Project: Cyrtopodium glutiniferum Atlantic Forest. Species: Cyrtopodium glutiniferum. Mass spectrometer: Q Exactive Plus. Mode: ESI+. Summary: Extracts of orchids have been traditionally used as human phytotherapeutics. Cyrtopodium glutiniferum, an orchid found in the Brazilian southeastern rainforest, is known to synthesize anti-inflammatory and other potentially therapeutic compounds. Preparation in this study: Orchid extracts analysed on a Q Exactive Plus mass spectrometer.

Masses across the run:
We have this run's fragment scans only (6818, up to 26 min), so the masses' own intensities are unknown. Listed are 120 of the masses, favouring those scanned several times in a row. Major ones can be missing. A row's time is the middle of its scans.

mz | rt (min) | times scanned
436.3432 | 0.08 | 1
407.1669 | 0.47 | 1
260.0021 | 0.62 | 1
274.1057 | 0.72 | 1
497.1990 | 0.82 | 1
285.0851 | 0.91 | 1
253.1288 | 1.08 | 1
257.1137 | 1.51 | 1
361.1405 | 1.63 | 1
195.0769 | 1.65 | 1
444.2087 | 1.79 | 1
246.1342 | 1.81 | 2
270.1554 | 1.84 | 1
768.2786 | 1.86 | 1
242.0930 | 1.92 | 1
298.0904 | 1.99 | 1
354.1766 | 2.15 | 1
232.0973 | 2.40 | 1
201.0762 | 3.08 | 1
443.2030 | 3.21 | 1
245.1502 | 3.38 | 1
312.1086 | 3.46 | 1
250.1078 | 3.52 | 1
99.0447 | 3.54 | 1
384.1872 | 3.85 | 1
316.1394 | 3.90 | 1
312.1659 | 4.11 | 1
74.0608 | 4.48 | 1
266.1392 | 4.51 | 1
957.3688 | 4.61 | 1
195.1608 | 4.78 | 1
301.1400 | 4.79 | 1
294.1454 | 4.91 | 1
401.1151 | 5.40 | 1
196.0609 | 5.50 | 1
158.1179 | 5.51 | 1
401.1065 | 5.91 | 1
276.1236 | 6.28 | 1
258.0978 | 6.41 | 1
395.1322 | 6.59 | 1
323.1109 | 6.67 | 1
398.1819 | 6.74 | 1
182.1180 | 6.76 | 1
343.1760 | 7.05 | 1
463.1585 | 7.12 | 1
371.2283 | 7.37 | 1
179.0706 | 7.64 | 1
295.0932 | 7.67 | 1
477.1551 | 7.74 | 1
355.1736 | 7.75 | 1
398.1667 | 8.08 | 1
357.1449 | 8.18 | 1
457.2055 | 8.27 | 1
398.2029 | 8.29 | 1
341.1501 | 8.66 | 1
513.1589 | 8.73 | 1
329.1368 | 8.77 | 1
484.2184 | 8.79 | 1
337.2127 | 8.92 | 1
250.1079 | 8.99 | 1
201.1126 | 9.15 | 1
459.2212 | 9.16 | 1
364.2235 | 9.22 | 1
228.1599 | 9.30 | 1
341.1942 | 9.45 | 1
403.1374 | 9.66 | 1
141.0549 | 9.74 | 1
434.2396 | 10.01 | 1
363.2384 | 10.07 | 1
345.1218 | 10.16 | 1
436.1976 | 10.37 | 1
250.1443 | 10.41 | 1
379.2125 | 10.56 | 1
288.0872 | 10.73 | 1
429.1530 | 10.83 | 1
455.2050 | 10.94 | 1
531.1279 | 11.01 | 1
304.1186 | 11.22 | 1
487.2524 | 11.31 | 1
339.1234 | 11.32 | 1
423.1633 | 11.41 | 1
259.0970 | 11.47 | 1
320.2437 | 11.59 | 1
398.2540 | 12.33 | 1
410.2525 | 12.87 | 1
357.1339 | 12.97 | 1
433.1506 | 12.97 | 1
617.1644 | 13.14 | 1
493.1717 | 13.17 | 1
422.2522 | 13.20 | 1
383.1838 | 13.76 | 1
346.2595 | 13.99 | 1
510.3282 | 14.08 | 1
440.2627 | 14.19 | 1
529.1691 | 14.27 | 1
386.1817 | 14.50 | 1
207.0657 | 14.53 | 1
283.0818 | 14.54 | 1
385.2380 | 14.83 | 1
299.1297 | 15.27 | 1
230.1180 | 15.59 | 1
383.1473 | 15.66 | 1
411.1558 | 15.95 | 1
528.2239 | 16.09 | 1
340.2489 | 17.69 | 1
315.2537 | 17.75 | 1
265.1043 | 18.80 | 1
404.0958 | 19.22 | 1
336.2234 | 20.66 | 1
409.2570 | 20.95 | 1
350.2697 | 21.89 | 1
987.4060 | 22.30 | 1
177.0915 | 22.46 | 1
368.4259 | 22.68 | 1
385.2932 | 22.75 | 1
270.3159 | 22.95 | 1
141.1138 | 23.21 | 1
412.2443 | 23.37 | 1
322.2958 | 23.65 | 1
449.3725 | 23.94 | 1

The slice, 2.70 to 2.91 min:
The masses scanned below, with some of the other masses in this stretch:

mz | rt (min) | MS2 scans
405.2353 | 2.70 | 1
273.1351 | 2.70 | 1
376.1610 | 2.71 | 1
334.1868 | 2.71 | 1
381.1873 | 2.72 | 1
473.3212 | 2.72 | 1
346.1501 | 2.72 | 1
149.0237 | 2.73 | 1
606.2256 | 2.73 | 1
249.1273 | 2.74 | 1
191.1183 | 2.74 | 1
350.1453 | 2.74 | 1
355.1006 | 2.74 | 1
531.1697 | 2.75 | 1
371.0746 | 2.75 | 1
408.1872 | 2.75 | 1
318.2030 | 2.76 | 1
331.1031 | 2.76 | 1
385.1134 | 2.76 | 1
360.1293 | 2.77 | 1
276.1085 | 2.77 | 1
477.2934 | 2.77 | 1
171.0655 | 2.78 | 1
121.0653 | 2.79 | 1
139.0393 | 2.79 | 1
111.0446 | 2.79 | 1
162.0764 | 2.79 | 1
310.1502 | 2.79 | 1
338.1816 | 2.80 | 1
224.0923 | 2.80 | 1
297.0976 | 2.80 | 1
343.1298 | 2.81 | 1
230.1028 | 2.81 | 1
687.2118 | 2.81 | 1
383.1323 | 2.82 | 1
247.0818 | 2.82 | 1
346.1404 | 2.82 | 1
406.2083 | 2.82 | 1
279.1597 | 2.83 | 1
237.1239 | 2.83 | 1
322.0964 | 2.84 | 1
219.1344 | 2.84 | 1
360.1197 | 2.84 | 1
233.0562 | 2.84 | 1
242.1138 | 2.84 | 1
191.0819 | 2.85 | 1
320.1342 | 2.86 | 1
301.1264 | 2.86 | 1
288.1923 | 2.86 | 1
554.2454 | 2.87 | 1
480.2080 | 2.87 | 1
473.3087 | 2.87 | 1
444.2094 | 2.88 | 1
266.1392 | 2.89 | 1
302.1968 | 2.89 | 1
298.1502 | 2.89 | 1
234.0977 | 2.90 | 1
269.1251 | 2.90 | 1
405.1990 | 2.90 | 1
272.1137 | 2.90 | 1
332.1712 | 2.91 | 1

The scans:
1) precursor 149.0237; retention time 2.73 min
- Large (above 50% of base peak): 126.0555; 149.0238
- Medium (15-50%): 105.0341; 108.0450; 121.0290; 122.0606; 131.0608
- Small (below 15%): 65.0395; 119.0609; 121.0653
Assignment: Tentative composition C8H5O3+. Possibly formed in the source.

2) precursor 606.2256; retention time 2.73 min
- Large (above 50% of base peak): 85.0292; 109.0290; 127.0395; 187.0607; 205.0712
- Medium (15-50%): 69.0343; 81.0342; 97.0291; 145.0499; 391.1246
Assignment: Ion C22H40NO18+, likely [M+NH4]+ of C22H36O18; structure open. Class: Organooxygen compounds.
Peaks:
  205.0712: C8H13O6+
  187.0607: C8H11O5+
  145.0499: C6H9O4+
  127.0395: C6H7O3+
  109.0290: C6H5O2+
  97.0291: C5H5O2+
  85.0292: C4H5O2+
  81.0342: C5H5O+
  69.0343: C4H5O+

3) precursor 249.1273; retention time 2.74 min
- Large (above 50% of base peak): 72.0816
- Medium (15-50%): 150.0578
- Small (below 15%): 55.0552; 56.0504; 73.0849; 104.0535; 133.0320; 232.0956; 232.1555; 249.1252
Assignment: [M+H]+ of C10H20N2O3S; probably CSCCC(NC(=O)C(N)C(C)C)C(=O)O or a near isomer. Class: Carboxylic acids and derivatives.
Peaks:
  249.1252: C10H21N2O3S+ precursor
  133.0320: C5H9O2S+
  104.0535: C4H10NS+
  72.0816: C4H10N+
  56.0504: C3H6N+
  55.0552: C4H7+

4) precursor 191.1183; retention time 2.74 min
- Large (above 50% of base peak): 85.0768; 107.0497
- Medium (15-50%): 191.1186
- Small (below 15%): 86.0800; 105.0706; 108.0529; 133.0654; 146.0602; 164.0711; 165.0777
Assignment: Ion C11H15N2O+, likely [M+H]+ of C11H14N2O; structure open.
Peaks:
  191.1186: C11H15N2O+ precursor
  133.0654: C9H9O+ (C2H6N2 lost)
  107.0497: C7H7O+ (C4H8N2 lost)
  105.0706: C8H9+ (C3H6N2O lost)
  85.0768: C4H9N2+

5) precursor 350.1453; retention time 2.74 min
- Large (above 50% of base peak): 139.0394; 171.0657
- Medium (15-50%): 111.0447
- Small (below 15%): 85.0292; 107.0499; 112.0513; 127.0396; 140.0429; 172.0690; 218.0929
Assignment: Ion C14H24NO9+, likely [M+NH4]+ of C14H20O9; structure open. Class: Organooxygen compounds.
Structure candidates for C14H20O9 [M+NH4]+, most likely first:
  Koaburaside, COc1cc(OC2OC(CO)C(O)C(O)C2O)cc(OC)c1O (0.23)
  Leonuriside A, COc1cc(O)cc(OC)c1OC1OC(CO)C(O)C(O)C1O (0.10)
  COc1ccc(O)c(OC2OC(CO)C(O)C(O)C2O)c1OC (0.05)
  not listed (0.62)
Peaks:
  171.0657: C8H11O4+
  139.0394: C7H7O3+
  127.0396: C6H7O3+
  111.0447: C6H7O2+
  107.0499: C7H7O+
  85.0292: C4H5O2+

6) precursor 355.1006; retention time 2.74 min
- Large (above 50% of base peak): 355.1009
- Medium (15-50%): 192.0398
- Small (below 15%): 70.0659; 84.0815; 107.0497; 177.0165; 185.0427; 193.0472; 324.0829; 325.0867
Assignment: Appears at about the same time as scan 5, and the two masses fit one molecule, C14H20O9, as [M+NH4]+ there and [M+Na]+ here. Tentatively Leonuriside A, COc1cc(O)cc(OC)c1OC1OC(CO)C(O)C(O)C1O or a related isomer (C14H20O9, [M+Na]+). Class: Organooxygen compounds.
Structure candidates for C14H20O9 [M+Na]+, most likely first:
  Leonuriside A, COc1cc(O)cc(OC)c1OC1OC(CO)C(O)C(O)C1O (0.32)
  Koaburaside, COc1cc(OC2OC(CO)C(O)C(O)C2O)cc(OC)c1O (0.16)
  not listed (0.52)
Peaks:
  355.1009: C14H20NaO9+ precursor
  324.0829: C13H17NaO8+•
  193.0472: C8H10NaO4+
  192.0398: C8H9NaO4+•
  185.0427: C6H10NaO5+
  177.0165: C7H6NaO4+
  107.0497: C7H7O+

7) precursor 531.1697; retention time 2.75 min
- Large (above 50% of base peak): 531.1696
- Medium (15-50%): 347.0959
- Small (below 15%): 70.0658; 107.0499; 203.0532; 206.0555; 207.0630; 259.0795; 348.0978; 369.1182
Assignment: Mass differences fit C6H10O5 to 369.1182, C12H20O10 to 207.0630. By mass alone: 107.0499 C7H7O+, 70.0658 C4H8N+.

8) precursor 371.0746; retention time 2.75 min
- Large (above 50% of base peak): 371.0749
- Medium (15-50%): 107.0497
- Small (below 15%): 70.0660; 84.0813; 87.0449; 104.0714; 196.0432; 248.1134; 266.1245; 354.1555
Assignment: Appears at about the same time as scan 6, and the two masses fit one molecule, C14H20O9, as [M+Na]+ there and [M+K]+ here. Without that clue: By mass alone: 107.0497 C7H7O+, 104.0714 C4H10NO2+, 87.0449 C4H7O2+, 84.0813 C5H10N+.

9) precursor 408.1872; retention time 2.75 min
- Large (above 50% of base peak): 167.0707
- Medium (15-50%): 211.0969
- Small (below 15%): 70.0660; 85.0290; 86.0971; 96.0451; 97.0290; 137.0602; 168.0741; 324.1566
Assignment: Ion C17H30NO10+, likely [M+NH4]+ of C17H26O10; structure open.
Peaks:
  211.0969: C11H15O4+
  167.0707: C9H11O3+
  137.0602: C8H9O2+
  97.0290: C5H5O2+
  85.0290: C4H5O2+

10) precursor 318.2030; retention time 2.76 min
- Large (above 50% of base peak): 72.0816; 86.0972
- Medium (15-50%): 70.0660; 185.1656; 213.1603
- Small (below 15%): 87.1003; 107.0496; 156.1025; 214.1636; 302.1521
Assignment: Ion C14H28N3O5+, likely [M+H]+ of C14H27N3O5; structure open. Class: Polypeptides.
Structure candidates for C14H27N3O5 [M+H]+, most likely first:
  Val-Ile-Ser, CCC(C)C(NC(=O)C(N)C(C)C)C(=O)NC(CO)C(=O)O (0.13)
  Val-Leu-Ser, CC(C)CC(NC(=O)C(N)C(C)C)C(=O)NC(CO)C(=O)O (0.06)
  Ile-Val-Ser, CCC(C)C(N)C(=O)NC(C(=O)NC(CO)C(=O)O)C(C)C (0.06)
  Leu-Val-Ser, CC(C)CC(N)C(=O)NC(C(=O)NC(CO)C(=O)O)C(C)C (0.03)
  not listed (0.72)
Peaks:
  213.1603: C11H21N2O2+
  185.1656: C10H21N2O+
  156.1025: C8H14NO2+
  107.0496: C7H7O+
  86.0972: C5H12N+
  72.0816: C4H10N+
  70.0660: C4H8N+

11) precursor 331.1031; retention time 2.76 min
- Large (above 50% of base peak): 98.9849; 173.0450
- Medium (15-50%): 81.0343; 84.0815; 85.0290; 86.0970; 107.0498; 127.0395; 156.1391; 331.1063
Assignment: By mass alone: 127.0395 C6H7O3+, 107.0498 C7H7O+, 86.0970 C5H12N+, 85.0290 C4H5O2+, 84.0815 C5H10N+, 81.0343 C5H5O+.

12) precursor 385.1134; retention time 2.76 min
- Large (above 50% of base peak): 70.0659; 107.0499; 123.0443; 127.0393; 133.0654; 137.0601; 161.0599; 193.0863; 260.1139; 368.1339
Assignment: By mass alone: 127.0393 C6H7O3+, 123.0443 C7H7O2+, 107.0499 C7H7O+, 70.0659 C4H8N+.

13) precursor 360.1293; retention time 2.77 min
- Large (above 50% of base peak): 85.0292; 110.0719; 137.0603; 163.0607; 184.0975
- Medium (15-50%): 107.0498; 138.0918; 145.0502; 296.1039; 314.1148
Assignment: Mass differences fit C6H8O6 to 184.0975. By mass alone: 163.0607 C6H11O5+, 145.0502 C6H9O4+, 138.0918 C8H12NO+, 110.0719 C5H8N3+, 107.0498 C7H7O+, 85.0292 C4H5O2+.

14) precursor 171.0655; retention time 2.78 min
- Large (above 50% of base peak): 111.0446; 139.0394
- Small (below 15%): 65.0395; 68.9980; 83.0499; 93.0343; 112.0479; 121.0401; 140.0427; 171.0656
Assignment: Ion C8H11O4+, likely [M+H]+ of C8H10O4; structure open.
Peaks:
  171.0656: C8H11O4+ precursor
  139.0394: C7H7O3+ (CH4O lost)
  111.0446: C6H7O2+ (C2H4O2 lost)
  83.0499: C5H7O+ (C3H4O3 lost)
  68.9980: C3HO2+
  65.0395: C5H5+

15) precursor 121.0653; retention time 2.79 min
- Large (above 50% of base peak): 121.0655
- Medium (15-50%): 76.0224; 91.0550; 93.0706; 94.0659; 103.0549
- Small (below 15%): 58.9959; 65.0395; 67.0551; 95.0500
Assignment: The ion is C8H9O+.
Peaks:
  121.0655: C8H9O+ precursor
  103.0549: C8H7+ (H2O lost)
  95.0500: C6H7O+ (C2H2 lost)
  93.0706: C7H9+ (CO lost)
  91.0550: C7H7+ (CH2O lost)
  67.0551: C5H7+ (C3H2O lost)
  65.0395: C5H5+ (C3H4O lost)

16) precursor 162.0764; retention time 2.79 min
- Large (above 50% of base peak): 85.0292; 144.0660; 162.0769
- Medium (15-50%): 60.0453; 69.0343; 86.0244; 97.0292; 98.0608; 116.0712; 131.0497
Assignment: The ion is C6H12NO4+.
Structure candidates, most likely first:
  2-amino-3,4,5,6-tetrahydroxyhexanal, NC(C=O)C(O)C(O)C(O)CO as [M+H-H2O]+ (0.11)
  Glucosamine, NC1C(O)OC(CO)C(O)C1O as [M+H-H2O]+ (0.05)
  3-amino-2,3-dideoxy-scyllo-inosose, NC1CC(=O)C(O)C(O)C1O as [M+H]+ (0.03)
  not listed (0.81)
Peaks:
  162.0769: C6H12NO4+ precursor
  144.0660: C6H10NO3+ (H2O lost)
  116.0712: C5H10NO2+ (CH2O2 lost)
  98.0608: C5H8NO+ (CH2O2 + H2O lost)
  97.0292: C5H5O2+
  86.0244: C3H4NO2+ (C3H8O2 lost)
  85.0292: C4H5O2+ (C2H7NO2 lost)
  69.0343: C4H5O+ (C2H7NO3 lost)
  60.0453: C2H6NO+

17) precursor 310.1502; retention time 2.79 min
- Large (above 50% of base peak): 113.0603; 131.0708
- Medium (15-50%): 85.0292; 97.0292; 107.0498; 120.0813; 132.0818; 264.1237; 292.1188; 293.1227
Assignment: The ion is C12H24NO8+.
Peaks:
  131.0708: C6H11O3+
  113.0603: C6H9O2+
  107.0498: C7H7O+
  97.0292: C5H5O2+
  85.0292: C4H5O2+

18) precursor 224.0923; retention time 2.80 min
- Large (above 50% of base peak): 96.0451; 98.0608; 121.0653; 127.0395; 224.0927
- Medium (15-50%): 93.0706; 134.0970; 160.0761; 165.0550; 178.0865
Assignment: The ion is C11H14NO4+.
Peaks:
  224.0927: C11H14NO4+ precursor
  178.0865: C10H12NO2+ (CH2O2 lost)
  165.0550: C9H9O3+ (C2H5NO lost)
  160.0761: C10H10NO+ (CH2O2 + H2O lost)
  134.0970: C9H12N+ (C2H2O4 lost)
  127.0395: C6H7O3+ (C5H7NO lost)
  121.0653: C8H9O+
  98.0608: C5H8NO+
  96.0451: C5H6NO+
  93.0706: C7H9+

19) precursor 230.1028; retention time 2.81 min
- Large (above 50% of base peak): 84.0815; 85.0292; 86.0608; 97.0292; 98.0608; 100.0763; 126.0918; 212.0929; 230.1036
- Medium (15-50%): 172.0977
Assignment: The ion is C10H16NO5+.
Structure candidates for C10H17NO6 [M+H-H2O]+, most likely first:
  Linamarin, CC(C)(C#N)OC1OC(CO)C(O)C(O)C1O (0.17)
  not listed (0.83)
Peaks:
  230.1036: C10H16NO5+ precursor
  212.0929: C10H14NO4+ (H2O lost)
  172.0977: C8H14NO3+ (C2H2O2 lost)
  126.0918: C7H12NO+
  100.0763: C5H10NO+
  98.0608: C5H8NO+
  97.0292: C5H5O2+
  86.0608: C4H8NO+
  85.0292: C4H5O2+
  84.0815: C5H10N+

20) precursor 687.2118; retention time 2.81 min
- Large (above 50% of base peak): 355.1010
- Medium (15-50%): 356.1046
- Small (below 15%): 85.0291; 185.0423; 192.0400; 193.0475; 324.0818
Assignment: Elutes with scan 6, and together they fit one molecule, C14H20O9, as [M+Na]+ there and [2M+Na]+ here. So this ion is probably C28H40NaO18+.
Peaks:
  355.1010: C14H20NaO9+
  193.0475: C8H10NaO4+
  192.0400: C8H9NaO4+•

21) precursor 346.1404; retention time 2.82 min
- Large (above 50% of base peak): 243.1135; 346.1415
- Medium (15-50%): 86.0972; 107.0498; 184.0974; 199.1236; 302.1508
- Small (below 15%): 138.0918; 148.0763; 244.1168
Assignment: Formula C17H19N3O5 ([M+H]+), rings plus double bonds: 10. No structure assigned.
Peaks:
  346.1415: C17H20N3O5+ precursor
  302.1508: C16H20N3O3+ (CO2 lost)
  243.1135: C14H15N2O2+
  199.1236: C13H15N2+
  184.0974: C9H14NO3+
  148.0763: C9H10NO+
  138.0918: C8H12NO+
  107.0498: C7H7O+
  86.0972: C5H12N+

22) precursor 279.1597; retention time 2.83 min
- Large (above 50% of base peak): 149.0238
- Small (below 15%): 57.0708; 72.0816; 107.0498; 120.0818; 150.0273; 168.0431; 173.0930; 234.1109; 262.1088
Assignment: Ion C16H23O4+, likely [M+H]+ of C16H22O4; structure open. Class: Benzene and substituted derivatives.
Structure candidates for C16H22O4 [M+H]+, most likely first:
  Dibutyl phthalate, CCCCOC(=O)c1ccccc1C(=O)OCCCC (0.10)
  Octyl hydrogen phthalate, CCCCCCCCOC(=O)c1ccccc1C(=O)O (0.08)
  Diisobutyl phthalate, CC(C)COC(=O)c1ccccc1C(=O)OCC(C)C (0.06)
  Butyl isobutyl phthalate, CCCCOC(=O)c1ccccc1C(=O)OCC(C)C (0.03)
  not listed (0.73)
Peaks:
  149.0238: C8H5O3+
  107.0498: C7H7O+
  57.0708: C4H9+

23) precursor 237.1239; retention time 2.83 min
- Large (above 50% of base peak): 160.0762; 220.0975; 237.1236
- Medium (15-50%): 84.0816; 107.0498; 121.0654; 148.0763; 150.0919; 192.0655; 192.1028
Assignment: The ion is C12H17N2O3+.
Peaks:
  237.1236: C12H17N2O3+ precursor
  220.0975: C12H14NO3+ (NH3 lost)
  192.1028: C11H14NO2+ (CH3NO lost)
  160.0762: C10H10NO+ (C2H7NO2 lost)
  150.0919: C9H12NO+ (C3H5NO2 lost)
  148.0763: C9H10NO+ (C3H7NO2 lost)
  121.0654: C8H9O+
  107.0498: C7H7O+
  84.0816: C5H10N+

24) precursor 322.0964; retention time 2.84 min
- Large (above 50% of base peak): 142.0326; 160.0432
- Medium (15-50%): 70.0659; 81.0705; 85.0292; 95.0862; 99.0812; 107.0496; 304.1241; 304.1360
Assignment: Ion C12H20NO7S+, likely [M+H]+ of C12H19NO7S; structure open.
Peaks:
  160.0432: C6H10NO2S+
  142.0326: C6H8NOS+
  107.0496: C7H7O+
  99.0812: C6H11O+
  95.0862: C7H11+
  85.0292: C4H5O2+
  81.0705: C6H9+
  70.0659: C4H8N+

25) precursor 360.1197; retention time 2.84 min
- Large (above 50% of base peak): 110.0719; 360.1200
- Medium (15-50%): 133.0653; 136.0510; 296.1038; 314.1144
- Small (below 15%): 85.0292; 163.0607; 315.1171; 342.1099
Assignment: Ion C17H18N3O6+, likely [M+H]+ of C17H17N3O6; structure open. Class: Carboxylic acids and derivatives.
Peaks:
  360.1200: C17H18N3O6+ precursor
  342.1099: C17H16N3O5+ (H2O lost)
  314.1144: C16H16N3O4+ (CH2O2 lost)
  296.1038: C16H14N3O3+ (CH2O2 + H2O lost)
  163.0607: C6H11O5+
  136.0510: C6H6N3O+
  133.0653: C9H9O+
  110.0719: C5H8N3+
  85.0292: C4H5O2+

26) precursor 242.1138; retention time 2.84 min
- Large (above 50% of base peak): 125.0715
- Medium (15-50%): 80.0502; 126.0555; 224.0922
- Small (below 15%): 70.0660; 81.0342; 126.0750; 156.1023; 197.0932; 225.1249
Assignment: Tentative composition C10H16N3O4+.
Peaks:
  197.0932: C9H13N2O3+ (CH3NO lost)
  156.1023: C8H14NO2+ (C2H2N2O2 lost)
  126.0555: C6H8NO2+
  125.0715: C6H9N2O+
  81.0342: C5H5O+
  80.0502: C5H6N+
  70.0660: C4H8N+

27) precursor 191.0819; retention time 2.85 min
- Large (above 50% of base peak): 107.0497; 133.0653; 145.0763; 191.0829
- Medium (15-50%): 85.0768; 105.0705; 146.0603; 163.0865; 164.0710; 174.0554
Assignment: The ion is C10H11N2O2+.
Peaks:
  191.0829: C10H11N2O2+ precursor
  174.0554: C10H8NO2+ (NH3 lost)
  164.0710: C9H10NO2+ (HCN lost)
  163.0865: C9H11N2O+ (CO lost)
  146.0603: C9H8NO+ (CH3NO lost)
  145.0763: C9H9N2+ (CH2O2 lost)
  133.0653: C9H9O+ (CH2N2O lost)
  107.0497: C7H7O+ (C3H4N2O lost)
  105.0705: C8H9+ (C2H2N2O2 lost)

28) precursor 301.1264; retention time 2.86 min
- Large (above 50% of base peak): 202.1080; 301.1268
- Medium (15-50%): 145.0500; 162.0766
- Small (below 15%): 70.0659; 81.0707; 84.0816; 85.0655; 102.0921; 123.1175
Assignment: By mass alone: 162.0766 C6H12NO4+, 145.0500 C6H9O4+, 123.1175 C9H15+, 102.0921 C5H12NO+, 85.0655 C5H9O+, 84.0816 C5H10N+, 81.0707 C6H9+, 70.0659 C4H8N+.

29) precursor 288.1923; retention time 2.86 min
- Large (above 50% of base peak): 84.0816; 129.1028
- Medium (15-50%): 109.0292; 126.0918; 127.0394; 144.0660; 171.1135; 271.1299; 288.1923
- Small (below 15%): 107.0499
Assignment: Ion C13H26N3O4+, likely [M+H]+ of C13H25N3O4; structure open. A better scan would help confirm this.
Peaks:
  288.1923: C13H26N3O4+ precursor
  171.1135: C8H15N2O2+
  144.0660: C6H10NO3+
  129.1028: C6H13N2O+
  127.0394: C6H7O3+
  126.0918: C7H12NO+
  109.0292: C6H5O2+
  107.0499: C7H7O+
  84.0816: C5H10N+

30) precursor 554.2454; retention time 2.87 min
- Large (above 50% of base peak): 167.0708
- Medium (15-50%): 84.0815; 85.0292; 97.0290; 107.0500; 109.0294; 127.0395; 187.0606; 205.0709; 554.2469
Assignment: Ion C23H40NO14+, likely [M+NH4]+ of C23H36O14; structure open.
Peaks:
  554.2469: C23H40NO14+ precursor
  205.0709: C8H13O6+
  187.0606: C8H11O5+
  167.0708: C9H11O3+
  127.0395: C6H7O3+
  109.0294: C6H5O2+
  107.0500: C7H7O+
  97.0290: C5H5O2+
  85.0292: C4H5O2+

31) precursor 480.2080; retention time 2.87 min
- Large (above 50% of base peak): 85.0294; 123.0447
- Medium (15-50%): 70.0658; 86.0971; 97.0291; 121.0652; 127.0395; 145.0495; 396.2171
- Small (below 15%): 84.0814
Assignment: The ion is C20H34NO12+.
Peaks:
  145.0495: C6H9O4+
  127.0395: C6H7O3+
  123.0447: C7H7O2+
  121.0652: C8H9O+
  97.0291: C5H5O2+
  85.0294: C4H5O2+

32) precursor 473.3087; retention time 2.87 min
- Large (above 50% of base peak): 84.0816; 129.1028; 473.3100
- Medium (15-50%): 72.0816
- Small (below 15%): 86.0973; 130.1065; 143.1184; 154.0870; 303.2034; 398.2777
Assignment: Ion C21H41N6O6+, likely [M+H]+ of C21H40N6O6; structure open. Class: Polypeptides.
Peaks:
  473.3100: C21H41N6O6+ precursor
  398.2777: C19H36N5O4+ (C2H5NO2 lost)
  303.2034: C13H27N4O4+
  154.0870: C8H12NO2+
  143.1184: C7H15N2O+
  129.1028: C6H13N2O+
  86.0973: C5H12N+
  84.0816: C5H10N+
  72.0816: C4H10N+

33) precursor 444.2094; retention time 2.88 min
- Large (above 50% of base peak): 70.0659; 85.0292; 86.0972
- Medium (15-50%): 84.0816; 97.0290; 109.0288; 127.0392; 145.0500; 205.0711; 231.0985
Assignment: Tentative composition C17H34NO12+. A better scan would help confirm this.
Peaks:
  205.0711: C8H13O6+
  145.0500: C6H9O4+
  127.0392: C6H7O3+
  109.0288: C6H5O2+
  97.0290: C5H5O2+
  85.0292: C4H5O2+

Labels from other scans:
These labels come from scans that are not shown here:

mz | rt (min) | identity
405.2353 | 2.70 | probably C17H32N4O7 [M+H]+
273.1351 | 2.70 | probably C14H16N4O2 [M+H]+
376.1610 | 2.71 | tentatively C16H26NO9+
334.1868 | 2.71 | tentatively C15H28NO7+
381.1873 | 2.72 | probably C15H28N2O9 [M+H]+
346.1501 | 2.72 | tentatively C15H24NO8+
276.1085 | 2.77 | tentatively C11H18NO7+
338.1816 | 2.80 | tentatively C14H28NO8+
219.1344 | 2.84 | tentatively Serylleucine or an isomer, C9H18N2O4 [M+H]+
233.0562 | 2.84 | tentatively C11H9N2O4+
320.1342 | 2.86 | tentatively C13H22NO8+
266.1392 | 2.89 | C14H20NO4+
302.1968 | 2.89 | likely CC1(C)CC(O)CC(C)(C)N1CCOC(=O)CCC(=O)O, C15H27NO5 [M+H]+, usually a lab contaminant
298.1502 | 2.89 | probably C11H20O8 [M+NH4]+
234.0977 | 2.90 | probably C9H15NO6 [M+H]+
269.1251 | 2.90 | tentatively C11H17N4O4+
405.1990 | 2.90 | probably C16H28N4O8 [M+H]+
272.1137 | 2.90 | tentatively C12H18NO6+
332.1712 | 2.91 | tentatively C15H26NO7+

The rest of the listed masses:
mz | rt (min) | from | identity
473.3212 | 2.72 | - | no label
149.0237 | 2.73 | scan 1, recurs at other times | tentatively C8H5O3+ (perhaps background, or a peak's tail)
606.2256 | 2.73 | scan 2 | probably C22H36O18 [M+NH4]+
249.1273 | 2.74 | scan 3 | likely CSCCC(NC(=O)C(N)C(C)C)C(=O)O or an isomer, C10H20N2O3S [M+H]+
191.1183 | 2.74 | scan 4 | probably C11H14N2O [M+H]+
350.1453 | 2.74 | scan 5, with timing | probably [M+NH4]+ of the molecule that gives 355.1006 (tentatively Leonuriside A or an isomer)
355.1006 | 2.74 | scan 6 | tentatively Leonuriside A or an isomer, C14H20O9 [M+Na]+
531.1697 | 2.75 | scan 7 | no label
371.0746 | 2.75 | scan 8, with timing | probably [M+K]+ of the molecule that gives 355.1006 (tentatively Leonuriside A or an isomer)
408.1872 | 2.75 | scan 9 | probably C17H26O10 [M+NH4]+
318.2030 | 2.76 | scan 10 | probably C14H27N3O5 [M+H]+
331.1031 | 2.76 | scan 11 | no label
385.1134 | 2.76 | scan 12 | no label
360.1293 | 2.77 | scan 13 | no label
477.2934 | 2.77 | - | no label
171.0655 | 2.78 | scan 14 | probably C8H10O4 [M+H]+
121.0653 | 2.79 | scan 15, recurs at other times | C8H9O+ (perhaps background, or a peak's tail)
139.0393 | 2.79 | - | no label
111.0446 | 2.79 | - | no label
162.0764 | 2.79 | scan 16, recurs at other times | C6H12NO4+ (perhaps background, or a peak's tail)
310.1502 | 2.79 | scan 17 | C12H24NO8+
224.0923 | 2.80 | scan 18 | C11H14NO4+
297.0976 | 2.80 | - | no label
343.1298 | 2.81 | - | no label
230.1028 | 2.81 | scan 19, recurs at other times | C10H16NO5+ (perhaps background, or a peak's tail)
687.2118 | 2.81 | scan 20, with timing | probably [2M+Na]+ of the molecule that gives 355.1006 (tentatively Leonuriside A or an isomer)
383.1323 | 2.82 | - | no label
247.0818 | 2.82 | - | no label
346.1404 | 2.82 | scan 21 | probably C17H19N3O5 [M+H]+
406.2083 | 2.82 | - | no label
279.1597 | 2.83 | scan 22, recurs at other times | probably C16H22O4 [M+H]+ (perhaps background, or a peak's tail)
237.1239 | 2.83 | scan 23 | C12H17N2O3+
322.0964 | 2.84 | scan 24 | probably C12H19NO7S [M+H]+
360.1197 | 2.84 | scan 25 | probably C17H17N3O6 [M+H]+
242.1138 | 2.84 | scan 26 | tentatively C10H16N3O4+
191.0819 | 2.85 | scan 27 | C10H11N2O2+
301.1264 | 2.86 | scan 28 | no label
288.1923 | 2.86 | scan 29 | probably C13H25N3O4 [M+H]+
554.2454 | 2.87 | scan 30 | probably C23H36O14 [M+NH4]+
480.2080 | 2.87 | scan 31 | C20H34NO12+
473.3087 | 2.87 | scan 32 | probably C21H40N6O6 [M+H]+
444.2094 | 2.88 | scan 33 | tentatively C17H34NO12+

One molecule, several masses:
- At 2.74 min, 4 masses probably come from one molecule, tentatively Leonuriside A or an isomer (C14H20O9): 355.1006 [M+Na]+, 350.1453 [M+NH4]+, 371.0746 [M+K]+ and 687.2118 [2M+Na]+.